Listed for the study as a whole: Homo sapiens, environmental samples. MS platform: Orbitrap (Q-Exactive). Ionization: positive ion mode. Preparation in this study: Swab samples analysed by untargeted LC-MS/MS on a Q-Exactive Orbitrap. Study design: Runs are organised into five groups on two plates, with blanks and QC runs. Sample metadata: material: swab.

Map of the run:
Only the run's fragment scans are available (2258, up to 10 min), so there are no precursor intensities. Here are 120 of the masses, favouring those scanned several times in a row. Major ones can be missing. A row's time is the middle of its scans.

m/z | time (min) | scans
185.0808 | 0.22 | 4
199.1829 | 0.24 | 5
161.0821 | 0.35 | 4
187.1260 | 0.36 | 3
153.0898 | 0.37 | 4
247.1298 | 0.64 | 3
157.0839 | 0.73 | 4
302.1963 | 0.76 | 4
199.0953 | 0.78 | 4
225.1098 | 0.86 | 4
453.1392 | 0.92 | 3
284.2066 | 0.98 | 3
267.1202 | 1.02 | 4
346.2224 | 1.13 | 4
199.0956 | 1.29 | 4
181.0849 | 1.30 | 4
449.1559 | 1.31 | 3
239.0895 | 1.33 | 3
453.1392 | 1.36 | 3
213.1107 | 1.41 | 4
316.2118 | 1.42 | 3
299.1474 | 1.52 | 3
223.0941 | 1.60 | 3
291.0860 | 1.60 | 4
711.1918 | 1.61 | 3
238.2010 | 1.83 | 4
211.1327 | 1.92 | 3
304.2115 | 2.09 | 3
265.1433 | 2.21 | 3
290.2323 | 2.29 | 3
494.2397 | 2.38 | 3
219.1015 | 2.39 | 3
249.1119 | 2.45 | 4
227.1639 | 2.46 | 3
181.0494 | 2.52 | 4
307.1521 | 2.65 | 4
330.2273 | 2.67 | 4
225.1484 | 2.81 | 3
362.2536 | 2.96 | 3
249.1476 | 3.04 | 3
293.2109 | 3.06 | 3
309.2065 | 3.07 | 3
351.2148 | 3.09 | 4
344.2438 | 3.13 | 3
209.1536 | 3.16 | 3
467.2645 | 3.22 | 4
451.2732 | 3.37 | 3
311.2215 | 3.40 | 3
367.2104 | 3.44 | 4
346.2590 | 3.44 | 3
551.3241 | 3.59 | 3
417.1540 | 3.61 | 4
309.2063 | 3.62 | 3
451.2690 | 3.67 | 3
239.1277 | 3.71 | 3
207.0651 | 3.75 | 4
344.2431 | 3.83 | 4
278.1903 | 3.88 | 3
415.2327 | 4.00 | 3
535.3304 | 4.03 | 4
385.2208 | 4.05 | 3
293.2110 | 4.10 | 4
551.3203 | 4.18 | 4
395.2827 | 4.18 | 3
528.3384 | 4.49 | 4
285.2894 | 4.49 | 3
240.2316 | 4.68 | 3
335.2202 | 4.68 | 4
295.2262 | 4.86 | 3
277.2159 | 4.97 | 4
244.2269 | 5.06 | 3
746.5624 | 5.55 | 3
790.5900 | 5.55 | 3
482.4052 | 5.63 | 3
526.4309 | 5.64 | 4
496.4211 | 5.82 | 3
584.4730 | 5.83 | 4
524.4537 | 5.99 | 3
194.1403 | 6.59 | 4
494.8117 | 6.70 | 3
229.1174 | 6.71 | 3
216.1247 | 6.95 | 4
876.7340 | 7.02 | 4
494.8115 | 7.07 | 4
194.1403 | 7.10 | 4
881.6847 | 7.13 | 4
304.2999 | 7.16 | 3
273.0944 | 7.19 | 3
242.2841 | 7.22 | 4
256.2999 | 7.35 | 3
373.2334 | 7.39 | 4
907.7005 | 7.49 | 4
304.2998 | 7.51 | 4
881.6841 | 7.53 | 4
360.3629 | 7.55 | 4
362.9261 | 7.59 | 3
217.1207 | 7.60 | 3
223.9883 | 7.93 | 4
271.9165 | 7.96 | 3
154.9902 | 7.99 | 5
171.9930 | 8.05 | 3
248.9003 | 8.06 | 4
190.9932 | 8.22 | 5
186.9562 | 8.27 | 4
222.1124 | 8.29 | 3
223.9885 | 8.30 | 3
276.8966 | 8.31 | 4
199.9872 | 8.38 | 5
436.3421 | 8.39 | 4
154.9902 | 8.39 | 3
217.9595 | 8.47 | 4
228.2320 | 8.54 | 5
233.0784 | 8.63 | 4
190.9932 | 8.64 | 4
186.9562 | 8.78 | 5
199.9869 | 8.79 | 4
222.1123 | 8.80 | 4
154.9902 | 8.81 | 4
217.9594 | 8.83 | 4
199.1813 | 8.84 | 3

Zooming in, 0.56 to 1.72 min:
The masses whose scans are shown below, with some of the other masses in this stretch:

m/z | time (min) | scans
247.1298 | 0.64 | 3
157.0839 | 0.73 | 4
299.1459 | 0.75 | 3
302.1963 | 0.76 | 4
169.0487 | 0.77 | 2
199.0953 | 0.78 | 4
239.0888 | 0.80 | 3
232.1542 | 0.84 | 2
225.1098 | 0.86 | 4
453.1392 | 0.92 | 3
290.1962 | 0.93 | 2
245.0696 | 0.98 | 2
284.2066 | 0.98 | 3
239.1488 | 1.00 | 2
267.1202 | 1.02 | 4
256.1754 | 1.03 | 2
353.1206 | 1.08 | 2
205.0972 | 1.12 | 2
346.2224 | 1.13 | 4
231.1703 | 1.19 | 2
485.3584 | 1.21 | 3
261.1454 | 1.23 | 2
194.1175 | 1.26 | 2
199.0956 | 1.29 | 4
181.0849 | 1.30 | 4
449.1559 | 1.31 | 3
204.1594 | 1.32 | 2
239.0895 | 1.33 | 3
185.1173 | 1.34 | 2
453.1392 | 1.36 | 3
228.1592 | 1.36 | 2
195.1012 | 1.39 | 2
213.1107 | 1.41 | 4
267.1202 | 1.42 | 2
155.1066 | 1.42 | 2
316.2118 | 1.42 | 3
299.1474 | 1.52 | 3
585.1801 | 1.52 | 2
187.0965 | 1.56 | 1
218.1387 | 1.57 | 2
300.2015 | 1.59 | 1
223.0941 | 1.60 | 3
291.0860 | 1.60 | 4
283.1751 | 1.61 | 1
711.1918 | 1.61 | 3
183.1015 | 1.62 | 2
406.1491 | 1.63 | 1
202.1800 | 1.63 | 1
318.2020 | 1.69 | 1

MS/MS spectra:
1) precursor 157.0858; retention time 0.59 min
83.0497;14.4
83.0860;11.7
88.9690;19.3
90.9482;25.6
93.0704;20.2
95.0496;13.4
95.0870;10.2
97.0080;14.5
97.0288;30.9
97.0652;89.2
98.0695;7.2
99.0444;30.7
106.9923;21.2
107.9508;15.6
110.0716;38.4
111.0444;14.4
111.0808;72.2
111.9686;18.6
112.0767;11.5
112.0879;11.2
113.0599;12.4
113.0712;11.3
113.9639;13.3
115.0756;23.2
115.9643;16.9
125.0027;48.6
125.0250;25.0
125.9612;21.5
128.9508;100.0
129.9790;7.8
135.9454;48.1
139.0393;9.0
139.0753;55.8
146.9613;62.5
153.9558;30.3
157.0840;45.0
Ion formula C8H13O3+; adduct and structure open. This scan alone may not settle the call.

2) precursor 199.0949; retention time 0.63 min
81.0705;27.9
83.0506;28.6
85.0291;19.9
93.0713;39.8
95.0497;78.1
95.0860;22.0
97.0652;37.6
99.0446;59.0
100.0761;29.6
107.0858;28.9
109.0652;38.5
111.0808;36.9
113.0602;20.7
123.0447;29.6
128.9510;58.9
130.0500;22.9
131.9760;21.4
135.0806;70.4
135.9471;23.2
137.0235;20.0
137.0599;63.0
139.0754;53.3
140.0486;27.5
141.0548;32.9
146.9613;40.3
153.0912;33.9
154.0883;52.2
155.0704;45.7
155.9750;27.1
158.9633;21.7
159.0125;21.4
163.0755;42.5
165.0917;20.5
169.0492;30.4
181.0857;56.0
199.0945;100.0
Neutral losses: H2O to 181.0857. Small ions: 155.0704 C8H11O3+, 153.0912 C9H13O2+, 141.0548 C7H9O3+, 135.0806 C9H11O+, 130.0500 C5H8NO3+, 123.0447 C7H7O2+, 111.0808 C7H11O+, 107.0858 C8H11+, 97.0652 C6H9O+. No confident formula. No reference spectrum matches.

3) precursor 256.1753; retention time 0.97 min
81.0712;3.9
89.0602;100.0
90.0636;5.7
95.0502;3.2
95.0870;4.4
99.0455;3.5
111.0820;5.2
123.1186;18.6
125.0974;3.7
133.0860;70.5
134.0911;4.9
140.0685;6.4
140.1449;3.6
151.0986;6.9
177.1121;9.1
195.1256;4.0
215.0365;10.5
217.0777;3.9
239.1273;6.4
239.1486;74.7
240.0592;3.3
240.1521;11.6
[M+NH4]+ of C10H22O6; best candidate, uncertain: pentaethylene glycol, OCCOCCOCCOCCOCCO. This scan alone may not settle the call.
Ranked candidates for C10H22O6 [M+NH4]+:
- pentaethylene glycol, OCCOCCOCCOCCOCCO, p=59%
- none of these, p=41%
Fragment ions:
- 89.0602 C4H9O2+
- 133.0860 C6H13O3+
- 177.1121 C8H17O4+
- 239.1486 C10H23O6+ (loss of NH3)

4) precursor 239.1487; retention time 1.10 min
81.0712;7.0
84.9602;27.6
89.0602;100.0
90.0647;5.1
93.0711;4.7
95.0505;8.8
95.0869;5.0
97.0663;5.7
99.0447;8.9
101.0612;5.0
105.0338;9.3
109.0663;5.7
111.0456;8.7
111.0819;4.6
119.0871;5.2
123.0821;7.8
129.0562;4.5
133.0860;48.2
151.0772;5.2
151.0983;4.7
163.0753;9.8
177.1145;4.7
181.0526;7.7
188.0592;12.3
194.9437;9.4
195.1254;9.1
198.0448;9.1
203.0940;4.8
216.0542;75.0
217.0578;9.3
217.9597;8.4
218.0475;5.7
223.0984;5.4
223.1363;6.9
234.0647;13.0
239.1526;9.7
Appears at about the same time as scan 3, and the two masses fit one molecule, C10H22O6, as [M+NH4]+ there and [M+H]+ here. That would make the ion C10H23O6+.
Fragment ions:
- 89.0602 C4H9O2+
- 99.0447 C5H7O2+
- 105.0338 C7H5O+
- 133.0860 C6H13O3+

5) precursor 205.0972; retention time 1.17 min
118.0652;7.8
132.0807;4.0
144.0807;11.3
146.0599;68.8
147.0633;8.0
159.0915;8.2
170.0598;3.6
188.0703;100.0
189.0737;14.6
Tryptophan, C11H12N2O2, [M+H]+, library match (level 2). SMILES C(c1c[nH]c2ccccc12)C(N)C(=O)O The isomer O=C(O)CNCc1c[nH]c2ccccc12 fits about as well. (Indoles and derivatives).
Fragment ions:
- 118.0652 C8H8N+ (loss of C3H5NO2)
- 132.0807 C9H10N+ (loss of C2H3NO2)
- 144.0807 C10H10N+ (loss of CH3NO2)
- 146.0599 C9H8NO+ (loss of C2H5NO)
- 159.0915 C10H11N2+ (loss of CH2O2)
- 170.0598 C11H8NO+ (loss of H2O + NH3)
- 188.0703 C11H10NO2+ (loss of NH3)

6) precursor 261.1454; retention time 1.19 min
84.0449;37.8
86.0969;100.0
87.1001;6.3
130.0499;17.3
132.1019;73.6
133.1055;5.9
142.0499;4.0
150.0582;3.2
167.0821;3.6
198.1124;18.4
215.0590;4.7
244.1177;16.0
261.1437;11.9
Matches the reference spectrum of gamma-Glutamylleucine. Formula C11H20N2O5, ion [M+H]+, structure CC(C)CC(N=C(O)CCC(N)C(=O)O)C(=O)O. No standard was run, so an isomer is possible. (Organic acids and derivatives > Carboxylic acids and derivatives).
Fragment ions:
- 84.0449 C4H6NO+
- 86.0969 C5H12N+
- 130.0499 C5H8NO3+
- 132.1019 C6H14NO2+
- 142.0499 C6H8NO3+
- 198.1124 C10H16NO3+ (loss of CH5NO2)
- 244.1177 C11H18NO5+ (loss of NH3)
- 261.1437 C11H21N2O5+ (precursor)

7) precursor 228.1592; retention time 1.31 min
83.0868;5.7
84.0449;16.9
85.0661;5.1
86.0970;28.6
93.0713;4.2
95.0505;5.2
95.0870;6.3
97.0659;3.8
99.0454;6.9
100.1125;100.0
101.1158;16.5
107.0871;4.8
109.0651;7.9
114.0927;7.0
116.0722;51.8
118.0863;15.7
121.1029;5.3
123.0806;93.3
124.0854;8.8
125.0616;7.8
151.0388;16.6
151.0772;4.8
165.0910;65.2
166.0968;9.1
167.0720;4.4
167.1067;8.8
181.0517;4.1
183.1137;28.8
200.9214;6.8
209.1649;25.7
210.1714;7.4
Ion formula C12H22NO3+; adduct and structure open.
Fragment ions:
- 84.0449 C4H6NO+
- 86.0970 C5H12N+
- 100.1125 C6H14N+
- 109.0651 C7H9O+
- 118.0863 C5H12NO2+
- 165.0910 C10H13O2+
- 167.1067 C10H15O2+ (loss of C2H7NO)

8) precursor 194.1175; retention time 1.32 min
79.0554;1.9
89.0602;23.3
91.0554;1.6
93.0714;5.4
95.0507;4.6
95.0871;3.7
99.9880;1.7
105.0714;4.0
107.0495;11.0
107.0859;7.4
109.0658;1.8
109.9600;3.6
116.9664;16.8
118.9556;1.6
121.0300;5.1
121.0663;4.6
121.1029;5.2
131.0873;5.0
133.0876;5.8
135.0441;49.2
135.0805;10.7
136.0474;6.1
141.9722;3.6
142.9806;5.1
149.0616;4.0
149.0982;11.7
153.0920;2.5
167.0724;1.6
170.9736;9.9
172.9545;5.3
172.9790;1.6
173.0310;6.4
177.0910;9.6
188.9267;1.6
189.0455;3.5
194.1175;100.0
Ion formula C11H16NO2+; adduct and structure open.
Fragment ions:
- 107.0495 C7H7O+ (loss of C4H9NO)
- 107.0859 C8H11+ (loss of C3H5NO2)
- 135.0441 C8H7O2+ (loss of C3H9N)
- 135.0805 C9H11O+ (loss of C2H5NO)
- 153.0920 C9H13O2+ (loss of C2H3N)
- 177.0910 C11H13O2+ (loss of NH3)
- 194.1175 C11H16NO2+ (precursor)

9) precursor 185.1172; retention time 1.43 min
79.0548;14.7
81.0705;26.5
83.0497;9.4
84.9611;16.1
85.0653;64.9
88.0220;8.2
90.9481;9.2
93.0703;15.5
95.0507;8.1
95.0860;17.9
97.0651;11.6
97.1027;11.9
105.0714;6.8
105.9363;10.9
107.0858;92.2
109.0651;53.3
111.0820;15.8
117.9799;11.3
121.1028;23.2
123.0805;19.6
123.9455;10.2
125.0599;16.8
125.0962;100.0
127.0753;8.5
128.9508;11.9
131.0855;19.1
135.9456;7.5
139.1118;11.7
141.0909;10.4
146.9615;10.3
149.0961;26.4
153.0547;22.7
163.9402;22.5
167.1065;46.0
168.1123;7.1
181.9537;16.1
Ion formula C10H17O3+; adduct and structure open.
Fragment ions:
- 79.0548 C6H7+
- 81.0705 C6H9+
- 83.0497 C5H7O+
- 85.0653 C5H9O+
- 93.0703 C7H9+ (loss of C3H8O3)
- 95.0860 C7H11+ (loss of C3H6O3)
- 97.0651 C6H9O+ (loss of C4H8O2)
- 107.0858 C8H11+ (loss of C2H6O3)
- 109.0651 C7H9O+ (loss of C3H8O2)
- 125.0599 C7H9O2+ (loss of C3H8O)
- 127.0753 C7H11O2+ (loss of C3H6O)
- 131.0855 C10H11+ (loss of 3 H2O)
- 139.1118 C9H15O+ (loss of CH2O2)
- 141.0909 C8H13O2+ (loss of C2H4O)
- 149.0961 C10H13O+ (loss of 2 H2O)
- 167.1065 C10H15O2+ (loss of H2O)

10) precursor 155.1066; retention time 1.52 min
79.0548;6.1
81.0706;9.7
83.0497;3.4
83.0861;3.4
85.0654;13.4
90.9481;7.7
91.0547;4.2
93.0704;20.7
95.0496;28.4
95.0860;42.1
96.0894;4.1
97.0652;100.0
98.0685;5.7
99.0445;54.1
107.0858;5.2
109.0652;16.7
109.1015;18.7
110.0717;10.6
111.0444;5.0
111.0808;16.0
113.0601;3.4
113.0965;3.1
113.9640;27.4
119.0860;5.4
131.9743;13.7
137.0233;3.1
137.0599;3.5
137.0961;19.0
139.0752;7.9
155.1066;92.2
Ion formula C9H15O2+; adduct and structure open.
Fragment ions:
- 79.0548 C6H7+ (loss of C3H8O2)
- 81.0706 C6H9+ (loss of C3H6O2)
- 85.0654 C5H9O+ (loss of C4H6O)
- 91.0547 C7H7+
- 93.0704 C7H9+ (loss of C2H6O2)
- 95.0496 C6H7O+ (loss of C3H8O)
- 95.0860 C7H11+ (loss of C2H4O2)
- 97.0652 C6H9O+ (loss of C3H6O)
- 99.0445 C5H7O2+ (loss of C4H8)
- 107.0858 C8H11+ (loss of CH4O2)
- 109.0652 C7H9O+ (loss of C2H6O)
- 109.1015 C8H13+ (loss of CH2O2)
- 111.0444 C6H7O2+ (loss of C3H8)
- 111.0808 C7H11O+ (loss of C2H4O)
- 119.0860 C9H11+ (loss of 2 H2O)
- 137.0961 C9H13O+ (loss of H2O)
- 139.0752 C8H11O2+ (loss of CH4)
- 155.1066 C9H15O2+ (precursor)

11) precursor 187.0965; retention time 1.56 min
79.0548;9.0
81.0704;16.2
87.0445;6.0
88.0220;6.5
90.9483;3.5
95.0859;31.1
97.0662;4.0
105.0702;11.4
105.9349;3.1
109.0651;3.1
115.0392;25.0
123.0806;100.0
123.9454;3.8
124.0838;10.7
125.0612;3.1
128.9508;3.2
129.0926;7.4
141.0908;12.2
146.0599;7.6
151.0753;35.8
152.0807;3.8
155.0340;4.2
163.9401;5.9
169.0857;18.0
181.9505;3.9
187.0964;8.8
Likely formula C9H14O4 ([M+H]+, ion C9H15O4+).
Fragment ions:
- 79.0548 C6H7+
- 81.0704 C6H9+
- 87.0445 C4H7O2+
- 95.0859 C7H11+ (loss of C2H4O4)
- 105.0702 C8H9+
- 115.0392 C5H7O3+ (loss of C4H8O)
- 141.0908 C8H13O2+ (loss of CH2O2)
- 151.0753 C9H11O2+ (loss of 2 H2O)
- 169.0857 C9H13O3+ (loss of H2O)
- 187.0964 C9H15O4+ (precursor)

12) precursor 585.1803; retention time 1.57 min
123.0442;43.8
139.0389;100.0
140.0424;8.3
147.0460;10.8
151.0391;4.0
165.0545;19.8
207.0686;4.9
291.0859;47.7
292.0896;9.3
Ion formula C26H33O15+; adduct and structure open. Likely class: Flavonoids.
Fragment ions:
- 123.0442 C7H7O2+
- 139.0389 C7H7O3+
- 165.0545 C9H9O3+
- 291.0859 C15H15O6+

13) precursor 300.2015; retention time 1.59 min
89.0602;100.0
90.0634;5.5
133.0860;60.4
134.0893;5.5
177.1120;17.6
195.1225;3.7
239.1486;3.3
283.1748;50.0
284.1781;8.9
Hexaethylene glycol, OCCOCCOCCOCCOCCOCCO; C12H26O7, [M+NH4]+. No standard was run. Likely class: Organooxygen compounds.
Ranked candidates for C12H26O7 [M+NH4]+:
- Hexaethylene glycol, OCCOCCOCCOCCOCCOCCO, p=94%
- none of these, p=6%
Fragment ions:
- 89.0602 C4H9O2+ from *CCOCCO
- 133.0860 C6H13O3+ from *CCOCCOCCO
- 283.1748 C12H27O7+ (loss of NH3)

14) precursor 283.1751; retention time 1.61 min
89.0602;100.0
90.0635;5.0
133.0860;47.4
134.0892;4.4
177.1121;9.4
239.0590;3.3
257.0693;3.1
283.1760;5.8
Elutes with scan 13, and the two masses fit one molecule, C12H26O7, as [M+NH4]+ there and [M+H]+ here. Level 2: Hexaethylene glycol | C12H26O7 | [M+H]+ | OCCOCCOCCOCCOCCOCCO No standard was run, so an isomer is possible. Class: Organic oxygen compounds > Organooxygen compounds.
Fragment ions:
- 89.0602 C4H9O2+ from *CCOCCO
- 133.0860 C6H13O3+ from *CCOCCOCCO
- 177.1121 C8H17O4+ from *CCOCCOCCOCCO
- 283.1760 C12H27O7+ (precursor)

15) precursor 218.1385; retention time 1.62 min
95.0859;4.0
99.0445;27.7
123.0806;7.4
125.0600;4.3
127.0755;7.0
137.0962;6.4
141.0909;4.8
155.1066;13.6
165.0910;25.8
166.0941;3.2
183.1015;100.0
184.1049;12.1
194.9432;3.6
Likely formula C10H16O4 ([M+NH4]+, ion C10H20NO4+).
Ranked candidates for C10H16O4 [M+NH4]+:
- 6,9-dioxo-decanoic acid, CC(=O)CCC(=O)CCCCC(=O)O, p=18%
- none of these, p=82%
Fragment ions:
- 99.0445 C5H7O2+
- 125.0600 C7H9O2+
- 127.0755 C7H11O2+ (loss of C3H9NO2)
- 137.0962 C9H13O+
- 141.0909 C8H13O2+ (loss of C2H7NO2)
- 155.1066 C9H15O2+ (loss of CH5NO2)
- 165.0910 C10H13O2+ (loss of 2 H2O + NH3)
- 183.1015 C10H15O3+ (loss of H2O + NH3)

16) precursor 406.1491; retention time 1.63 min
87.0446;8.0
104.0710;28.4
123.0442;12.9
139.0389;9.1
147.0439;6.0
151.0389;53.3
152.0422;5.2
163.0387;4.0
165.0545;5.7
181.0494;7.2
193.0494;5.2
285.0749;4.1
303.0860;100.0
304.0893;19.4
Likely formula C20H23NO8 ([M+H]+, ion C20H24NO8+). Likely class: Flavonoids.
Ranked candidates for C20H23NO8 [M+H]+:
- O=C(O)CCCNCc1c(O)cc(O)c2c1OC(c1ccc(O)c(O)c1)C(O)C2 (in silico), p=20%
- none of these, p=80%
Fragment ions:
- 87.0446 C4H7O2+
- 104.0710 C4H10NO2+
- 123.0442 C7H7O2+
- 139.0389 C7H7O3+
- 147.0439 C9H7O2+
- 151.0389 C8H7O3+
- 163.0387 C9H7O3+
- 165.0545 C9H9O3+
- 181.0494 C9H9O4+
- 193.0494 C10H9O4+
- 285.0749 C16H13O5+
- 303.0860 C16H15O6+

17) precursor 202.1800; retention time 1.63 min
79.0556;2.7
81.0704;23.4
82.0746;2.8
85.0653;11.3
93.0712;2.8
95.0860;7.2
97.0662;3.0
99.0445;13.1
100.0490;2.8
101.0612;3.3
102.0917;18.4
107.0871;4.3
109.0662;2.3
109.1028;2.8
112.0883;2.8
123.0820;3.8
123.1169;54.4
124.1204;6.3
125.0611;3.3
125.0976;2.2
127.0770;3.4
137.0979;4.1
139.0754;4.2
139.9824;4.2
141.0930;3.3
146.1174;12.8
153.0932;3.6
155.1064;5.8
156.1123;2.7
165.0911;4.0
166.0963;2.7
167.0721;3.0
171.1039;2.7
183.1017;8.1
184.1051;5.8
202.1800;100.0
Ion formula C11H24NO2+; adduct and structure open.
Fragment ions:
- 81.0704 C6H9+
- 85.0653 C5H9O+
- 95.0860 C7H11+
- 99.0445 C5H7O2+
- 123.1169 C9H15+
- 202.1800 C11H24NO2+ (precursor)

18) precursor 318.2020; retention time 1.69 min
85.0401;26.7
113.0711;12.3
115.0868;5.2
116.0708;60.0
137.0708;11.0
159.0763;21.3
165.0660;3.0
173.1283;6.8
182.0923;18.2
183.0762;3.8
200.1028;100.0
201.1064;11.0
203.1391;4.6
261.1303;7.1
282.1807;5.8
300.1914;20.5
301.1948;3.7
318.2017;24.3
Ion formula probably C14H28N3O5+.
Fragment ions:
- 85.0401 C3H5N2O+
- 113.0711 C5H9N2O+
- 115.0868 C5H11N2O+
- 116.0708 C5H10NO2+
- 137.0708 C7H9N2O+
- 159.0763 C6H11N2O3+
- 173.1283 C8H17N2O2+
- 200.1028 C8H14N3O3+
- 203.1391 C9H19N2O3+
- 282.1807 C14H24N3O3+ (loss of 2 H2O)
- 300.1914 C14H26N3O4+ (loss of H2O)
- 318.2017 C14H28N3O5+ (precursor)

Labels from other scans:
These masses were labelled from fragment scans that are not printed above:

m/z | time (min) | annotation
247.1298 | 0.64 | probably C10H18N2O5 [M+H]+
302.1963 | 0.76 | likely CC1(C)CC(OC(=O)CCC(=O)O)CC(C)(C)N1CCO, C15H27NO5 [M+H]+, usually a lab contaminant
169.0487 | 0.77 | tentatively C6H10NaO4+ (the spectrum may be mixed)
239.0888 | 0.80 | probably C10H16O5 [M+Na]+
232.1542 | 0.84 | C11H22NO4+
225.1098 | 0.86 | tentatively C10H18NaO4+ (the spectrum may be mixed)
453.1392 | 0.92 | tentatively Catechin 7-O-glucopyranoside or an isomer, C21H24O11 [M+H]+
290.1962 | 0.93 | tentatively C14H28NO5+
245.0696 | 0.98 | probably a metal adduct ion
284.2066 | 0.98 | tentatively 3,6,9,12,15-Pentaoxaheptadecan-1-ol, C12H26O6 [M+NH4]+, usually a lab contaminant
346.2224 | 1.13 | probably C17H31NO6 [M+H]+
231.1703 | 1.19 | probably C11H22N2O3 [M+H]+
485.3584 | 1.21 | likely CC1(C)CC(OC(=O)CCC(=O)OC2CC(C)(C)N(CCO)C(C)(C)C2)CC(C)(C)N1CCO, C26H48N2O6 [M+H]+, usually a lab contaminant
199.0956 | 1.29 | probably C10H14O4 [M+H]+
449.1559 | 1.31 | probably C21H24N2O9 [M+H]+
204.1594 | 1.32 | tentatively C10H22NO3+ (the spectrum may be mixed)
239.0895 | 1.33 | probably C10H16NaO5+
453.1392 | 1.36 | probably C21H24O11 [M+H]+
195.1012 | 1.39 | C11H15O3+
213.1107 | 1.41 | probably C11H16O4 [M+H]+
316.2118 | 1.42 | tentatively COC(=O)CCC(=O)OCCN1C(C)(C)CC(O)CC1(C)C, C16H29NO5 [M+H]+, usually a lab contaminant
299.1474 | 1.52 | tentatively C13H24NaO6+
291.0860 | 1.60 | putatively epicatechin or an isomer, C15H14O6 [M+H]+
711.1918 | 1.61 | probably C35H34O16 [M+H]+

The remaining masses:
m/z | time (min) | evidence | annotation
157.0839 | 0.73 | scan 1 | probably C8H13O3+
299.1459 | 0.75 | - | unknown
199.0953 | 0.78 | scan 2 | unknown
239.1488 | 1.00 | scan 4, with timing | probably [M+H]+ of the molecule that gives 256.1754 (tentatively pentaethylene glycol), usually a lab contaminant
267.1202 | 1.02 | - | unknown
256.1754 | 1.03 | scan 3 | tentatively pentaethylene glycol, C10H22O6 [M+NH4]+, usually a lab contaminant
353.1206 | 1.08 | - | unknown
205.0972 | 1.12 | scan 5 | putatively Tryptophan or an isomer, C11H12N2O2 [M+H]+
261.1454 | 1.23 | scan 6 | putatively gamma-Glutamylleucine or an isomer, C11H20N2O5 [M+H]+
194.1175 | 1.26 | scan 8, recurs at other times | C11H16NO2+ (perhaps background, or a peak's tail)
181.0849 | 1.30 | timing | probably [M+H-H2O]+ of the molecule that gives 199.0956 (C10H14O4)
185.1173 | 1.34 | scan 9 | C10H17O3+
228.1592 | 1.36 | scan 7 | C12H22NO3+
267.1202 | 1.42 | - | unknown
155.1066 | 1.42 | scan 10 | C9H15O2+
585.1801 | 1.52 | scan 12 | C26H33O15+
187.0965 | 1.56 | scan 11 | probably C9H14O4 [M+H]+
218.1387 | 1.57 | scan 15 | probably C10H16O4 [M+NH4]+
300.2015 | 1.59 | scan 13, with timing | probably [M+NH4]+ of the molecule that gives 283.1751 (putatively Hexaethylene glycol), usually a lab contaminant
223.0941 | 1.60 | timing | probably [M+Na]+ of the molecule that gives 218.1387 (C10H16O4)
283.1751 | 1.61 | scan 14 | putatively Hexaethylene glycol, C12H26O7 [M+H]+, usually a lab contaminant
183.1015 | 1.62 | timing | probably [M+H-H2O]+ of the molecule that gives 218.1387 (C10H16O4)
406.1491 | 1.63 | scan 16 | probably C20H23NO8 [M+H]+
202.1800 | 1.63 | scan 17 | C11H24NO2+
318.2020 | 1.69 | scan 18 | tentatively C14H28N3O5+

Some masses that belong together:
- At 1.03 min, 2 masses probably come from one molecule, tentatively pentaethylene glycol (C10H22O6), usually a lab contaminant: 256.1754 [M+NH4]+ and 239.1488 [M+H]+.
- At 1.29 min, 2 masses probably come from one molecule, C10H14O4: 199.0956 [M+H]+ and 181.0849 [M+H-H2O]+.
- At 1.57 min, 3 masses probably come from one molecule, C10H16O4: 218.1387 [M+NH4]+, 223.0941 [M+Na]+ and 183.1015 [M+H-H2O]+.
- At 1.61 min, 2 masses probably come from one molecule, putatively Hexaethylene glycol (C12H26O7), usually a lab contaminant: 283.1751 [M+H]+ and 300.2015 [M+NH4]+.